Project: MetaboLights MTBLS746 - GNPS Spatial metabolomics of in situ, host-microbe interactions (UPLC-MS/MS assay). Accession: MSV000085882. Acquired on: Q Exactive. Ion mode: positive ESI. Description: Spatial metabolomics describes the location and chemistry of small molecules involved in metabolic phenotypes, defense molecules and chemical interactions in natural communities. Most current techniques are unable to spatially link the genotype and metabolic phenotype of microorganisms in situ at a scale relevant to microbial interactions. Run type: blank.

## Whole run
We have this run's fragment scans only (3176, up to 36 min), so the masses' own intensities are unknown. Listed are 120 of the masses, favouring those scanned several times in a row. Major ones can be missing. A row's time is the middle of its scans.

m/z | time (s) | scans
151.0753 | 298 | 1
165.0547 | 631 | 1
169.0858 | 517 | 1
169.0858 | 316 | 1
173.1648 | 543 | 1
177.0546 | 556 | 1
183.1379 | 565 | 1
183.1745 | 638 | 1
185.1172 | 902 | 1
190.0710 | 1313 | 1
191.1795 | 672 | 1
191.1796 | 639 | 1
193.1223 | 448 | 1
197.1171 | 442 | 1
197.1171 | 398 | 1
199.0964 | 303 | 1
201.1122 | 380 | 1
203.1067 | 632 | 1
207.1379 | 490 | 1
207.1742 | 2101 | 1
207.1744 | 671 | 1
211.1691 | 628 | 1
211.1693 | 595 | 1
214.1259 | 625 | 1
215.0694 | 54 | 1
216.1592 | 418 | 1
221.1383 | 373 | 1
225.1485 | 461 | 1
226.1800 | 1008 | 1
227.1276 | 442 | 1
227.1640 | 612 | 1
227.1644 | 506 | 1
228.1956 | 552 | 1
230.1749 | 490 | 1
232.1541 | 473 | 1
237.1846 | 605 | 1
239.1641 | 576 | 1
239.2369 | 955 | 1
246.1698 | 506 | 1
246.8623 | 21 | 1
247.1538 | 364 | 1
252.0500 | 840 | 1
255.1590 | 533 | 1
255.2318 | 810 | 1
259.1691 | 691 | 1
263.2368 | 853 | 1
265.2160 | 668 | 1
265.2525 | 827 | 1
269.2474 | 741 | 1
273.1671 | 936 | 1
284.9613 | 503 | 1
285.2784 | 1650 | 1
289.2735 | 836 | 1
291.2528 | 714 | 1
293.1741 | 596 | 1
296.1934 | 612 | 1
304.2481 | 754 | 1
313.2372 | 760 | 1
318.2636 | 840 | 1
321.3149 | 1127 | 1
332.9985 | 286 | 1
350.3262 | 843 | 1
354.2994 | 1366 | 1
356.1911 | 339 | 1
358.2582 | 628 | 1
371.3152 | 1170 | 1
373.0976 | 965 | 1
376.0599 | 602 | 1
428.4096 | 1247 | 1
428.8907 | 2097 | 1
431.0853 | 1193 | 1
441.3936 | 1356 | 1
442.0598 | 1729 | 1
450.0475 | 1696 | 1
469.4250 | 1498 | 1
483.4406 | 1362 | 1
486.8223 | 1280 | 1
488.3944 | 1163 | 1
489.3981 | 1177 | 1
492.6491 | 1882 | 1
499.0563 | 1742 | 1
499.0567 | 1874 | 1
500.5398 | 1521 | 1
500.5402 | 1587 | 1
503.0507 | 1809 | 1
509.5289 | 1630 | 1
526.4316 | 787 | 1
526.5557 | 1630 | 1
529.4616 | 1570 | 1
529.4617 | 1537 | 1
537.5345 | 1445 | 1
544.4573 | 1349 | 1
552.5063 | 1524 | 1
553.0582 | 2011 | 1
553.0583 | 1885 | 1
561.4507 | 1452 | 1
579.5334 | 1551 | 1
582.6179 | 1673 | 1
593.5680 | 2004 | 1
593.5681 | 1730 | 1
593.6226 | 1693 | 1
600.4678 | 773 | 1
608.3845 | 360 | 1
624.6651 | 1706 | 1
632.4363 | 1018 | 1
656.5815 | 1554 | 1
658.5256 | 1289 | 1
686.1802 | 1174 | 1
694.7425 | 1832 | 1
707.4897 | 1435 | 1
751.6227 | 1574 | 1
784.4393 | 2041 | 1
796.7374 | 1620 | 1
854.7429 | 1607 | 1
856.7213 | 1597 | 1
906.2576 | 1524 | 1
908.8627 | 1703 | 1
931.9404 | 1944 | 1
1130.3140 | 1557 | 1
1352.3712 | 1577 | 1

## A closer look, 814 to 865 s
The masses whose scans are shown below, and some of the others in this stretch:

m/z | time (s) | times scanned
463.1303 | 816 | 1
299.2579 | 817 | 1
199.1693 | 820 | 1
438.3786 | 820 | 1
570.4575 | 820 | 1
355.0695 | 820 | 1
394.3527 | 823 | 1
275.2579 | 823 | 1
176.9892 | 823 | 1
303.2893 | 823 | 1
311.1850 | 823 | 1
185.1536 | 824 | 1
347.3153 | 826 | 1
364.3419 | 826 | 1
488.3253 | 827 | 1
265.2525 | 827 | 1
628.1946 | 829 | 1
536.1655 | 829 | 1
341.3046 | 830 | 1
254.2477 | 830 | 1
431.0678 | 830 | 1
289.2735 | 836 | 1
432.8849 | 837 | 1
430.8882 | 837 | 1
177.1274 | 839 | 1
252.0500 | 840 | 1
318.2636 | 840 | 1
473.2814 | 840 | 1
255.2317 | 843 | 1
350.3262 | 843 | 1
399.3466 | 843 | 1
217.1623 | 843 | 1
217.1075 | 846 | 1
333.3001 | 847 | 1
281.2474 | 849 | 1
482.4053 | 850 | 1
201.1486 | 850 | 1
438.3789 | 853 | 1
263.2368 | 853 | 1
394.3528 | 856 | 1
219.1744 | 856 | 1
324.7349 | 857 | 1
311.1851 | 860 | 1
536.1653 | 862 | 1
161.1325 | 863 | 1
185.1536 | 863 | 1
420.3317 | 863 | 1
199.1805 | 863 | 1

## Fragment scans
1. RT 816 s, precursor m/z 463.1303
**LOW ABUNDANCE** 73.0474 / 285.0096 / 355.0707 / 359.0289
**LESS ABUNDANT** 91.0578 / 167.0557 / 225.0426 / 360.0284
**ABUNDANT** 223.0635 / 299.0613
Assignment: Likely siloxane background ion. Estimated probability 0.78.

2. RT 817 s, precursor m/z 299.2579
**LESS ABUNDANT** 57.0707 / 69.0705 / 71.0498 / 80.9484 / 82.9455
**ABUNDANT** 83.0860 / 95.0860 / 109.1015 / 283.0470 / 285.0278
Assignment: Ion formula C18H35O3+; adduct and structure open. Estimated probability 1.00.
Structure candidates, most likely first:
  FA 18:1+1O, CCCCCCCCC1OC1CCCCCCCC(=O)O as [M+H]+ 0.22
  10-Oxooctadecanoic acid, CCCCCCCCC(=O)CCCCCCCCC(=O)O as [M+H]+ 0.06
  9,10-Dihydroxystearic acid, CCCCCCCCC(O)C(O)CCCCCCCC(=O)O as [M+H-H2O]+ 0.03
  something else 0.69
Peak assignments:
  57.0707: C4H9+
  69.0705: C5H9+
  71.0498: C4H7O+
  83.0860: C6H11+
  95.0860: C7H11+
  109.1015: C8H13+

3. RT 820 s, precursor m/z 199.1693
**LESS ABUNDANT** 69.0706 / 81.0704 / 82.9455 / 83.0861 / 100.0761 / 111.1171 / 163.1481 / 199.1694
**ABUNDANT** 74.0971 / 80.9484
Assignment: Likely formula C12H22O2 ([M+H]+, ion C12H23O2+). Estimated probability 0.96.
Peak assignments:
  69.0706: C5H9+
  81.0704: C6H9+
  83.0861: C6H11+
  111.1171: C8H15+
  163.1481: C12H19+
  199.1694: C12H23O2+ precursor

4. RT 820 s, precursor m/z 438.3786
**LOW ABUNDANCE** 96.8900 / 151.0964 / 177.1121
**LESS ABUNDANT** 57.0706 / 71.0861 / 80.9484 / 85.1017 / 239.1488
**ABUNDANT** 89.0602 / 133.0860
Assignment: Likely formula C23H48O6 ([M+NH4]+, ion C23H52NO6+). Estimated probability 0.96.
Peak assignments:
  57.0706: C4H9+
  71.0861: C5H11+
  85.1017: C6H13+
  151.0964: C6H15O4+
  239.1488: C10H23O6+

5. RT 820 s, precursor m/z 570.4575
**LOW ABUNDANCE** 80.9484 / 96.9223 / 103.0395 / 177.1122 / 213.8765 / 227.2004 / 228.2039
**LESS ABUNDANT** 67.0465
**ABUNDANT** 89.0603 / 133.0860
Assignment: Tentative composition C29H64NO9+. The call may need more than this one scan. Estimated probability 0.59.
Peak assignments:
  89.0603: C4H9O2+
  133.0860: C6H13O3+
  177.1122: C8H17O4+
  227.2004: C14H27O2+

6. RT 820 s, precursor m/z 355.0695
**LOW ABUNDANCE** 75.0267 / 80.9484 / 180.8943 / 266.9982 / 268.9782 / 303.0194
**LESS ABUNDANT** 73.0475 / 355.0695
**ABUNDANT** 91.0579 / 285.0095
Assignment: Likely siloxane background ion. Estimated probability 0.95.

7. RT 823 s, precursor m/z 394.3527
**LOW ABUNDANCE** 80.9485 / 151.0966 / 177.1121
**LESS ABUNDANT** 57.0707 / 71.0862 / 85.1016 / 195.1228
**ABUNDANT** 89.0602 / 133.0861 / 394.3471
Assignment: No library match. No confident formula. Small ions: 133.0861 C6H13O3+, 89.0602 C4H9O2+, 85.1016 C6H13+, 71.0862 C5H11+, 57.0707 C4H9+.

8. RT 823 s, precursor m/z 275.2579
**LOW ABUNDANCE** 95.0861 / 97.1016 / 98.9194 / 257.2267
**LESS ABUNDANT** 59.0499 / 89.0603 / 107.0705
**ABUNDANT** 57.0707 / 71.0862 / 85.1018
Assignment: [M+H]+ of C16H34O3; a weak lead is 2-(2-dodecoxyethoxy)ethanol, CCCCCCCCCCCCOCCOCCO or something close to it. Estimated probability 0.51.
Structure candidates for C16H34O3 [M+H]+, most likely first:
  2-(2-dodecoxyethoxy)ethanol, CCCCCCCCCCCCOCCOCCO 0.44
  something else 0.56
Peak assignments:
  57.0707: C4H9+
  59.0499: C3H7O+
  71.0862: C5H11+
  85.1018: C6H13+
  95.0861: C7H11+
  97.1016: C7H13+
  107.0705: C4H11O3+

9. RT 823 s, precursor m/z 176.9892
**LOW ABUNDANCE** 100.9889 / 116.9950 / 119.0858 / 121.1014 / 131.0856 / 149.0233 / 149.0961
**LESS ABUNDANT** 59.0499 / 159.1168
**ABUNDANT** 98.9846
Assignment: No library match. No confident formula.

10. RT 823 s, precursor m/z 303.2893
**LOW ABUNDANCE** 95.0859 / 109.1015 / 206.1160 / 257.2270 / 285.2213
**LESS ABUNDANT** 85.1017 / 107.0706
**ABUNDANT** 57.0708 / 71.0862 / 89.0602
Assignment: [M+H]+ of C18H38O3; a weak lead is 2-(2-tetradecoxyethoxy)ethanol, CCCCCCCCCCCCCCOCCOCCO or something close to it. Estimated probability 0.55.
Peak assignments:
  57.0708: C4H9+
  71.0862: C5H11+
  85.1017: C6H13+
  95.0859: C7H11+
  107.0706: C4H11O3+
  109.1015: C8H13+

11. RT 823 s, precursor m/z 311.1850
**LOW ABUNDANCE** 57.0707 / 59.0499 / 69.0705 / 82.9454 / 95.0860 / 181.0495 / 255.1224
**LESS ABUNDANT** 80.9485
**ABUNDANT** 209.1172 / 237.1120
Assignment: Tentative composition C17H27O5+. The call may need more than this one scan. Estimated probability 0.68.
Peak assignments:
  57.0707: C4H9+
  59.0499: C3H7O+
  95.0860: C7H11+
  209.1172: C12H17O3+
  237.1120: C13H17O4+
  255.1224: C13H19O5+

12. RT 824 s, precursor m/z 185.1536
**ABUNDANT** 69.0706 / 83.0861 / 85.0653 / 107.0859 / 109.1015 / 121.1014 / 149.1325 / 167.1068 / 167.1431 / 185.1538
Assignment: [M+H]+ of C11H20O2; a weak lead is delta-Undecalactone, CCCCCCC1CCCC(=O)O1 or something close to it. Estimated probability 0.60.
Structure candidates for C11H20O2 [M+H]+, most likely first:
  delta-Undecalactone, CCCCCCC1CCCC(=O)O1 0.16
  CCCCCCC1(C)CCC(=O)O1 0.04
  something else 0.80
Peak assignments:
  69.0706: C5H9+
  83.0861: C6H11+
  85.0653: C5H9O+
  107.0859: C8H11+
  109.1015: C8H13+
  121.1014: C9H13+
  149.1325: C11H17+
  167.1431: C11H19O+
  185.1538: C11H21O2+ precursor

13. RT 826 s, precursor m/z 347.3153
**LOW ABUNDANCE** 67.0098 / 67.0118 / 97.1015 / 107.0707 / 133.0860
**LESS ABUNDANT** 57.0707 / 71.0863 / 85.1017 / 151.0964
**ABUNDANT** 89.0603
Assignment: Likely 2-[2-(2-tetradecoxyethoxy)ethoxy]ethanol, CCCCCCCCCCCCCCOCCOCCOCCO or a close isomer (C20H42O4, [M+H]+). Estimated probability 0.71.
Peak assignments:
  57.0707: C4H9+
  71.0863: C5H11+
  85.1017: C6H13+
  107.0707: C4H11O3+
  151.0964: C6H15O4+

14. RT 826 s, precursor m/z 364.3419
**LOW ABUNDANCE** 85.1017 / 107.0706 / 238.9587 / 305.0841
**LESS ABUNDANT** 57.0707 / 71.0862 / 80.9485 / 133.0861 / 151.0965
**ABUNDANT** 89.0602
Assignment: Appears at about the same time as scan 13, and together they fit one molecule, C20H42O4, as [M+H]+ there and [M+NH4]+ here. [M+NH4]+ of C20H42O4; a weak lead is 2-[2-(2-tetradecoxyethoxy)ethoxy]ethanol, CCCCCCCCCCCCCCOCCOCCOCCO or something close to it. Estimated probability 0.62. Likely class: Organooxygen compounds.
Peak assignments:
  57.0707: C4H9+
  71.0862: C5H11+
  85.1017: C6H13+
  107.0706: C4H11O3+
  151.0965: C6H15O4+

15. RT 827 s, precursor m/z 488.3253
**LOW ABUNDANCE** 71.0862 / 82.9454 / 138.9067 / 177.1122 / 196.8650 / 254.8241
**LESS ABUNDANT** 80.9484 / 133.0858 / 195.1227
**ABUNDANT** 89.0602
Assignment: [M+NH4]+ of C22H46O8S; a weak lead is CCCCCCCCCCCCCCOCCOCCOCCOCCOS(=O)(=O)O or something close to it. Estimated probability 0.59. Likely class: Organic sulfuric acids and derivatives. A better scan would help confirm this.
Peak assignments:
  71.0862: C5H11+
  89.0602: C4H9O2+
  133.0858: C6H13O3+
  177.1122: C8H17O4+
  195.1227: C8H19O5+

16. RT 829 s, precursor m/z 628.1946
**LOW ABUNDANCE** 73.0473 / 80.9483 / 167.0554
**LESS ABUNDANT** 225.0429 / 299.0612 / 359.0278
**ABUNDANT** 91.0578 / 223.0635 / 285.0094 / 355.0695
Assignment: Likely siloxane background ion. Estimated probability 0.95.

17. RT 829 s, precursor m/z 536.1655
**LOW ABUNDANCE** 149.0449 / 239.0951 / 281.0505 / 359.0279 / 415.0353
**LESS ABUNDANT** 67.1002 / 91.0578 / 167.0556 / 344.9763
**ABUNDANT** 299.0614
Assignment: Likely siloxane background ion. Estimated probability 0.95.

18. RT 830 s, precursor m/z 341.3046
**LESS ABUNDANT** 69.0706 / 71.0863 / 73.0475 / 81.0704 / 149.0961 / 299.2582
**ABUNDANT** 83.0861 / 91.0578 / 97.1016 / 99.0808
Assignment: Likely formula C21H40O3 ([M+H]+, ion C21H41O3+). Estimated probability 0.92.
Peak assignments:
  69.0706: C5H9+
  71.0863: C5H11+
  81.0704: C6H9+
  83.0861: C6H11+
  97.1016: C7H13+
  99.0808: C6H11O+
  149.0961: C10H13O+
  299.2582: C18H35O3+

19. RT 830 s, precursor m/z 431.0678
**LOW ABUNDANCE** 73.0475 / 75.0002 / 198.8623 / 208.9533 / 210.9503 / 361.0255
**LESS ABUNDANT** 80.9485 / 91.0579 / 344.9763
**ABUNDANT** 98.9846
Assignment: Likely inorganic or metal-containing ion. Estimated probability 0.65.

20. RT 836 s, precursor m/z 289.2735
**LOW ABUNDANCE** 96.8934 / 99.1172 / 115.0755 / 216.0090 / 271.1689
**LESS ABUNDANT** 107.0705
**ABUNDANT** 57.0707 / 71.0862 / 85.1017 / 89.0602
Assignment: Likely formula C17H36O3 ([M+H]+, ion C17H37O3+). Estimated probability 0.98.
Structure candidates for C17H36O3 [M+H]+, most likely first:
  2-(2-tridecoxyethoxy)ethanol, CCCCCCCCCCCCCOCCOCCO 0.27
  something else 0.73
Peak assignments:
  57.0707: C4H9+
  71.0862: C5H11+
  85.1017: C6H13+
  107.0705: C4H11O3+

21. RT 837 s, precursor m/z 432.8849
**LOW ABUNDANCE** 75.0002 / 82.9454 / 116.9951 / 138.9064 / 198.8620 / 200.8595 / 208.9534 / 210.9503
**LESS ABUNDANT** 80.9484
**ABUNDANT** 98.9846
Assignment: Likely inorganic or metal-containing ion. Estimated probability 0.80.

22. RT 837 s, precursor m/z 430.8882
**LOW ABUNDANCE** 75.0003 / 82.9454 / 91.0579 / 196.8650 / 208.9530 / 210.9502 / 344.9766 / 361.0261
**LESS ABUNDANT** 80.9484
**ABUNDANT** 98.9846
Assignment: Likely inorganic or metal-containing ion. Estimated probability 0.80.

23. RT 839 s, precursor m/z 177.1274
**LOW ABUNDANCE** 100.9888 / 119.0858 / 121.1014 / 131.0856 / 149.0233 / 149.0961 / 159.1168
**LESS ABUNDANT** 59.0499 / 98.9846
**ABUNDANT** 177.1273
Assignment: Ion formula C12H17O+; adduct and structure open.

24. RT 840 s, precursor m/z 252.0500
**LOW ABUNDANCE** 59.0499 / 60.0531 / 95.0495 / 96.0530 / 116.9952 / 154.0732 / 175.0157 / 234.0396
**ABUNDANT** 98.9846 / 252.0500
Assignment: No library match. No confident formula. Mass differences fit H3PO4 to 154.0732. Small ions: 59.0499 C3H7O+.

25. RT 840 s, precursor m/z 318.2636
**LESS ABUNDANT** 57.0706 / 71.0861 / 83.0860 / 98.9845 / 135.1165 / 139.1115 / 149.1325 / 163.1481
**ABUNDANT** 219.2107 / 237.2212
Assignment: Tentative composition C17H36NO4+. Estimated probability 0.57.
Structure candidates for C17H32O4 [M+NH4]+, most likely first:
  Heptadecanedioic acid, O=C(O)CCCCCCCCCCCCCCCC(=O)O 0.14
  something else 0.86
Peak assignments:
  57.0706: C4H9+
  71.0861: C5H11+
  83.0860: C6H11+
  135.1165: C10H15+
  139.1115: C9H15O+
  149.1325: C11H17+
  163.1481: C12H19+
  219.2107: C16H27+
  237.2212: C16H29O+

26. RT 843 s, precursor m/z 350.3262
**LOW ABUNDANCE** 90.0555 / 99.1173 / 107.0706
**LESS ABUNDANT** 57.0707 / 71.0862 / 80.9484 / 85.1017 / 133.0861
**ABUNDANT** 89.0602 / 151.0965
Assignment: [M+NH4]+ of C19H40O4; a weak lead is 2-[2-(2-tridecoxyethoxy)ethoxy]ethanol, CCCCCCCCCCCCCOCCOCCOCCO or something close to it. Estimated probability 0.52. Likely class: Organooxygen compounds.
Structure candidates for C19H40O4 [M+NH4]+, most likely first:
  2-[2-(2-tridecoxyethoxy)ethoxy]ethanol, CCCCCCCCCCCCCOCCOCCOCCO 0.35
  2-[2-[2-(11-methyldodecoxy)ethoxy]ethoxy]ethanol, CC(C)CCCCCCCCCCOCCOCCOCCO 0.07
  something else 0.58
Peak assignments:
  57.0707: C4H9+
  71.0862: C5H11+
  85.1017: C6H13+
  107.0706: C4H11O3+
  151.0965: C6H15O4+

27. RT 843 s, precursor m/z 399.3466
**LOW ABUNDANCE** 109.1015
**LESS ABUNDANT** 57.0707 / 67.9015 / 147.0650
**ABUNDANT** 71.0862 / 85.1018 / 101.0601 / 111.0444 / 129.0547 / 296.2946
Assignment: Likely formula C24H46O4 ([M+H]+, ion C24H47O4+). Estimated probability 0.97. Likely class: Fatty Acyls.
Structure candidates for C24H46O4 [M+H]+, most likely first:
  bis(7-methyloctyl) hexanedioate, CC(C)CCCCCCOC(=O)CCCCC(=O)OCCCCCCC(C)C 0.16
  dinonyl hexanedioate, CCCCCCCCCOC(=O)CCCCC(=O)OCCCCCCCCC 0.03
  something else 0.81
Peak assignments:
  57.0707: C4H9+
  71.0862: C5H11+
  85.1018: C6H13+
  101.0601: C5H9O2+
  109.1015: C8H13+
  111.0444: C6H7O2+
  129.0547: C6H9O3+
  147.0650: C6H11O4+

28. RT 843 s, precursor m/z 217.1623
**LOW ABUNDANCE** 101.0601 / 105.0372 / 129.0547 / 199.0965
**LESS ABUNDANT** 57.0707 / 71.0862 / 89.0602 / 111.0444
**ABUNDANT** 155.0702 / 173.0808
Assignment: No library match. No confident formula. Small ions: 71.0862 C5H11+, 57.0707 C4H9+.

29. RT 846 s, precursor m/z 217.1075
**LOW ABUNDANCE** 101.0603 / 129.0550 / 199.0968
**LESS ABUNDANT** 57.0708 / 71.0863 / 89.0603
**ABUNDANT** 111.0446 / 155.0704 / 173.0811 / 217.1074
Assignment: Tentatively Lactone G (AA-DEG), O=C1CCCCC(=O)OCCOCCO1 (C10H16O5, [M+H]+). A better scan would help confirm this. Estimated probability 0.56.
Structure candidates for C10H16O5 [M+H]+, most likely first:
  Lactone G (AA-DEG), O=C1CCCCC(=O)OCCOCCO1 0.56
  something else 0.44
Peak assignments:
  57.0708: C4H9+
  71.0863: C5H11+
  89.0603: C4H9O2+
  101.0603: C5H9O2+
  111.0446: C6H7O2+
  129.0550: C6H9O3+
  155.0704: C8H11O3+
  173.0811: C8H13O4+
  199.0968: C10H15O4+
  217.1074: C10H17O5+ precursor

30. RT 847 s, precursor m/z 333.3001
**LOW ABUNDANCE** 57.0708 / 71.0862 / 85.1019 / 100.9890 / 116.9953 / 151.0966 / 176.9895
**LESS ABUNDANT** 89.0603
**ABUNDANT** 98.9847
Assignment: Comes out with scan 26, and together they fit one molecule, C19H40O4, as [M+NH4]+ there and [M+H]+ here. So this ion is probably C19H41O4+.

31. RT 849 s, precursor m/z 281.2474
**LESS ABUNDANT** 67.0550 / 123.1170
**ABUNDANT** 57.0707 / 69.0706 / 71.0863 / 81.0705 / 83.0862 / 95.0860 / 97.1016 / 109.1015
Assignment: Ion formula C18H33O2+; adduct and structure open. Estimated probability 1.00.
Peak assignments:
  57.0707: C4H9+
  67.0550: C5H7+
  69.0706: C5H9+
  71.0863: C5H11+
  81.0705: C6H9+
  83.0862: C6H11+
  95.0860: C7H11+
  97.1016: C7H13+
  109.1015: C8H13+
  123.1170: C9H15+

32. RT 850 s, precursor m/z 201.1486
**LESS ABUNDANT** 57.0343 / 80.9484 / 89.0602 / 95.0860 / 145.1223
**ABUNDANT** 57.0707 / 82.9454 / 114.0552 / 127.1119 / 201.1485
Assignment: Tentative composition C11H21O3+. The call may need more than this one scan. Estimated probability 0.70.
Peak assignments:
  57.0343: C3H5O+
  57.0707: C4H9+
  95.0860: C7H11+
  127.1119: C8H15O+
  145.1223: C8H17O2+
  201.1485: C11H21O3+ precursor

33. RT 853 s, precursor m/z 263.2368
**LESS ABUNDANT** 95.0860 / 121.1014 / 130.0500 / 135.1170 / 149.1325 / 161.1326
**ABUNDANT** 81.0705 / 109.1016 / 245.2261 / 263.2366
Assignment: Ion formula C18H31O+; adduct and structure open. Estimated probability 1.00. Likely class: Fatty Acyls.
Peak assignments:
  81.0705: C6H9+
  95.0860: C7H11+
  109.1016: C8H13+
  121.1014: C9H13+
  135.1170: C10H15+
  149.1325: C11H17+
  161.1326: C12H17+
  245.2261: C18H29+
  263.2366: C18H31O+ precursor

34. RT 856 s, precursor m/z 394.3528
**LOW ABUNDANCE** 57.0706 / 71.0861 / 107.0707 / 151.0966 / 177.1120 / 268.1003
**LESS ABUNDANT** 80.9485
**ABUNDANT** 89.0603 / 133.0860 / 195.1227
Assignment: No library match. No confident formula. Small ions: 107.0707 C4H11O3+, 89.0603 C4H9O2+, 71.0861 C5H11+, 57.0706 C4H9+.

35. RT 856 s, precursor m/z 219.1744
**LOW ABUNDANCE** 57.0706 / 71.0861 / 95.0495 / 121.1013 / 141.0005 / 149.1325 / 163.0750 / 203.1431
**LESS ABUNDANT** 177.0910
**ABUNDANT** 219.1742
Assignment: Ion formula C15H23O+; adduct and structure open.

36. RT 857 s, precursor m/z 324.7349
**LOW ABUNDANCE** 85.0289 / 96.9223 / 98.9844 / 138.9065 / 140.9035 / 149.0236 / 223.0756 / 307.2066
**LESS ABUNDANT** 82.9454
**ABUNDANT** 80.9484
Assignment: Likely inorganic or metal-containing ion. Estimated probability 0.80.

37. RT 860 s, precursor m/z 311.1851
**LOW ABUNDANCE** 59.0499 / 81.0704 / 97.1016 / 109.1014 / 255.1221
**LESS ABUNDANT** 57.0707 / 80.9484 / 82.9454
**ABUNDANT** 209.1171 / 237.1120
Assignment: Tentative composition C17H27O5+. The call may need more than this one scan. Estimated probability 0.70.
Peak assignments:
  57.0707: C4H9+
  59.0499: C3H7O+
  81.0704: C6H9+
  97.1016: C7H13+
  109.1014: C8H13+
  209.1171: C12H17O3+
  237.1120: C13H17O4+

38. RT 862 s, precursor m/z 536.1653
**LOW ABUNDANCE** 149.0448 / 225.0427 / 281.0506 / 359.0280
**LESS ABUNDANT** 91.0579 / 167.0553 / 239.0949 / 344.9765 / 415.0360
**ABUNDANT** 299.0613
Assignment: Likely siloxane background ion. Estimated probability 0.95.

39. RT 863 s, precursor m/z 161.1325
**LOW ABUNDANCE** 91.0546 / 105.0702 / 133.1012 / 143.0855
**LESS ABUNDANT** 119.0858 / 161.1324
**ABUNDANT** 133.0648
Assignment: Ion formula C12H17+; adduct and structure open.

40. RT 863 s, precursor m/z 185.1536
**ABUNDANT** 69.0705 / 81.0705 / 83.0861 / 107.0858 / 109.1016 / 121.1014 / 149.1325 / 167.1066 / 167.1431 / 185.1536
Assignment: Likely formula C11H20O2 ([M+H]+, ion C11H21O2+). Estimated probability 0.95.
Peak assignments:
  69.0705: C5H9+
  81.0705: C6H9+
  83.0861: C6H11+
  107.0858: C8H11+
  109.1016: C8H13+
  121.1014: C9H13+
  149.1325: C11H17+
  167.1431: C11H19O+
  185.1536: C11H21O2+ precursor

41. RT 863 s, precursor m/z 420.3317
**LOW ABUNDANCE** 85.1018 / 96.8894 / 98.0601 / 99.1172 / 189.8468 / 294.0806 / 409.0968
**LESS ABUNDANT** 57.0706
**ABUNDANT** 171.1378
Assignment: [M+NH4]+ of C22H42O6, probably Triethylene glycol bis(2-ethylhexanoate), CCCCC(CC)C(=O)OCCOCCOCCOC(=O)C(CC)CCCC. Estimated probability 0.76.
Structure candidates for C22H42O6 [M+NH4]+, most likely first:
  Triethylene glycol bis(2-ethylhexanoate), CCCCC(CC)C(=O)OCCOCCOCCOC(=O)C(CC)CCCC 0.76
  something else 0.24
Peak assignments:
  57.0706: C4H9+ from *CCCC
  171.1378: C10H19O2+ from *CCOC(=O)C(CC)CCCC

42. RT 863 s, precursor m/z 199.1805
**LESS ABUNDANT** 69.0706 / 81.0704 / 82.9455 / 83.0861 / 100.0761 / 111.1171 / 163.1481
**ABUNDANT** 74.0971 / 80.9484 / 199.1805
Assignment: Tentative composition C11H23N2O+. The call may need more than this one scan. Estimated probability 0.81.
Structure candidates for C11H22N2O [M+H]+, most likely first:
  3-cyclohexyl-1,1-diethylurea, CCN(CC)C(=O)NC1CCCCC1 0.10
  something else 0.90
Peak assignments:
  69.0706: C5H9+
  74.0971: C4H12N+
  81.0704: C6H9+
  83.0861: C6H11+
  100.0761: C5H10NO+
  111.1171: C8H15+
  199.1805: C11H23N2O+ precursor

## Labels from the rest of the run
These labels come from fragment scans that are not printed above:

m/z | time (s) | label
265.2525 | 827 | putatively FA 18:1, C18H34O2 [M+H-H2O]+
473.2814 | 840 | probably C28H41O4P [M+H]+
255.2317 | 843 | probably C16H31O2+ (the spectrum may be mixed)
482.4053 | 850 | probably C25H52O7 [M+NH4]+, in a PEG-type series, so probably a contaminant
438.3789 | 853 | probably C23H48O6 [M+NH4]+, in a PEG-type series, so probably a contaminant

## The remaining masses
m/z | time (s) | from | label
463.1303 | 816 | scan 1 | probably a siloxane background ion
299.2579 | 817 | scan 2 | C18H35O3+
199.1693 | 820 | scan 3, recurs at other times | probably C12H22O2 [M+H]+ (perhaps background, or a peak's tail)
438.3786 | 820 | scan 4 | probably C23H48O6 [M+NH4]+, in a PEG-type series, so probably a contaminant
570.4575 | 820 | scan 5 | tentatively C29H64NO9+, in a PEG-type series, so probably a contaminant
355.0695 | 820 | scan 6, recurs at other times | probably a siloxane background ion (perhaps background, or a peak's tail)
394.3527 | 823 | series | probably an ethoxylated polymer, in a series with steps of C2H4O
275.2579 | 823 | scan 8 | tentatively 2-(2-dodecoxyethoxy)ethanol or an isomer, C16H34O3 [M+H]+, usually a lab contaminant
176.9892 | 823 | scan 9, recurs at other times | unknown (perhaps background, or a peak's tail)
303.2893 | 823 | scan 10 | tentatively 2-(2-tetradecoxyethoxy)ethanol or an isomer, C18H38O3 [M+H]+, usually a lab contaminant
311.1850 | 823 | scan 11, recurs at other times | tentatively C17H27O5+ (perhaps background, or a peak's tail)
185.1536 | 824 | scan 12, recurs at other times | tentatively delta-Undecalactone or an isomer, C11H20O2 [M+H]+ (perhaps background, or a peak's tail)
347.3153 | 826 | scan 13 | likely 2-[2-(2-tetradecoxyethoxy)ethoxy]ethanol or an isomer, C20H42O4 [M+H]+, usually a lab contaminant
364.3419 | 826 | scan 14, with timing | probably [M+NH4]+ of the molecule that gives 347.3153 (likely 2-[2-(2-tetradecoxyethoxy)ethoxy]ethanol or an isomer), usually a lab contaminant
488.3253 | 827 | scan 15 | tentatively CCCCCCCCCCCCCCOCCOCCOCCOCCOS(=O)(=O)O or an isomer, C22H46O8S [M+NH4]+, usually a lab contaminant
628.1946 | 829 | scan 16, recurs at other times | probably a siloxane background ion (perhaps background, or a peak's tail)
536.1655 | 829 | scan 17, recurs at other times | probably a siloxane background ion (perhaps background, or a peak's tail)
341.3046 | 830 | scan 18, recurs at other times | probably C21H40O3 [M+H]+ (perhaps background, or a peak's tail)
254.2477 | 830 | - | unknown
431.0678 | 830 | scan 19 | probably an inorganic or metal-containing ion
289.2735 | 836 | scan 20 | probably C17H36O3 [M+H]+
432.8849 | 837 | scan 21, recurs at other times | probably an inorganic or metal-containing ion (perhaps background, or a peak's tail)
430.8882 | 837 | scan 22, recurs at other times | probably an inorganic or metal-containing ion (perhaps background, or a peak's tail)
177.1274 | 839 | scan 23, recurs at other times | probably C12H17O+ (perhaps background, or a peak's tail)
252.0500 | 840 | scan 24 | unknown
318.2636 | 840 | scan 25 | tentatively C17H36NO4+
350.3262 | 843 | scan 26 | tentatively 2-[2-(2-tridecoxyethoxy)ethoxy]ethanol or an isomer, C19H40O4 [M+NH4]+, usually a lab contaminant
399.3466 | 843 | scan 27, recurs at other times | probably C24H46O4 [M+H]+ (perhaps background, or a peak's tail)
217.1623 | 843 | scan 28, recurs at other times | unknown (perhaps background, or a peak's tail)
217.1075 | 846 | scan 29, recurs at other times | tentatively Lactone G (AA-DEG), C10H16O5 [M+H]+, usually a lab contaminant (perhaps background, or a peak's tail)
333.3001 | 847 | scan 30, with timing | probably [M+H]+ of the molecule that gives 350.3262 (tentatively 2-[2-(2-tridecoxyethoxy)ethoxy]ethanol or an isomer), usually a lab contaminant
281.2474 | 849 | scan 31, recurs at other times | C18H33O2+ (perhaps background, or a peak's tail)
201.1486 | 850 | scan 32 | tentatively C11H21O3+
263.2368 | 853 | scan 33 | C18H31O+
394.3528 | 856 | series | probably an ethoxylated polymer, in a series with steps of C2H4O
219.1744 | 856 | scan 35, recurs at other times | probably C15H23O+ (perhaps background, or a peak's tail)
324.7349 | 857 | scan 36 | probably an inorganic or metal-containing ion
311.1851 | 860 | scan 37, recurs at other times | tentatively C17H27O5+ (perhaps background, or a peak's tail)
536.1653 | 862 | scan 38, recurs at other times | probably a siloxane background ion (perhaps background, or a peak's tail)
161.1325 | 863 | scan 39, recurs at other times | probably C12H17+ (perhaps background, or a peak's tail)
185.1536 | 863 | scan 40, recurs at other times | probably C11H20O2 [M+H]+ (perhaps background, or a peak's tail)
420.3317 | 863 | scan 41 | likely Triethylene glycol bis(2-ethylhexanoate), C22H42O6 [M+NH4]+, usually a lab contaminant
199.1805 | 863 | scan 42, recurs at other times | tentatively C11H23N2O+ (perhaps background, or a peak's tail)

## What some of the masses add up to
- At 826 s, 2 masses probably come from one molecule, likely 2-[2-(2-tetradecoxyethoxy)ethoxy]ethanol or an isomer (C20H42O4), usually a lab contaminant: 347.3153 [M+H]+ and 364.3419 [M+NH4]+.
- At 843 s, 2 masses probably come from one molecule, tentatively 2-[2-(2-tridecoxyethoxy)ethoxy]ethanol or an isomer (C19H40O4), usually a lab contaminant: 350.3262 [M+NH4]+ and 333.3001 [M+H]+.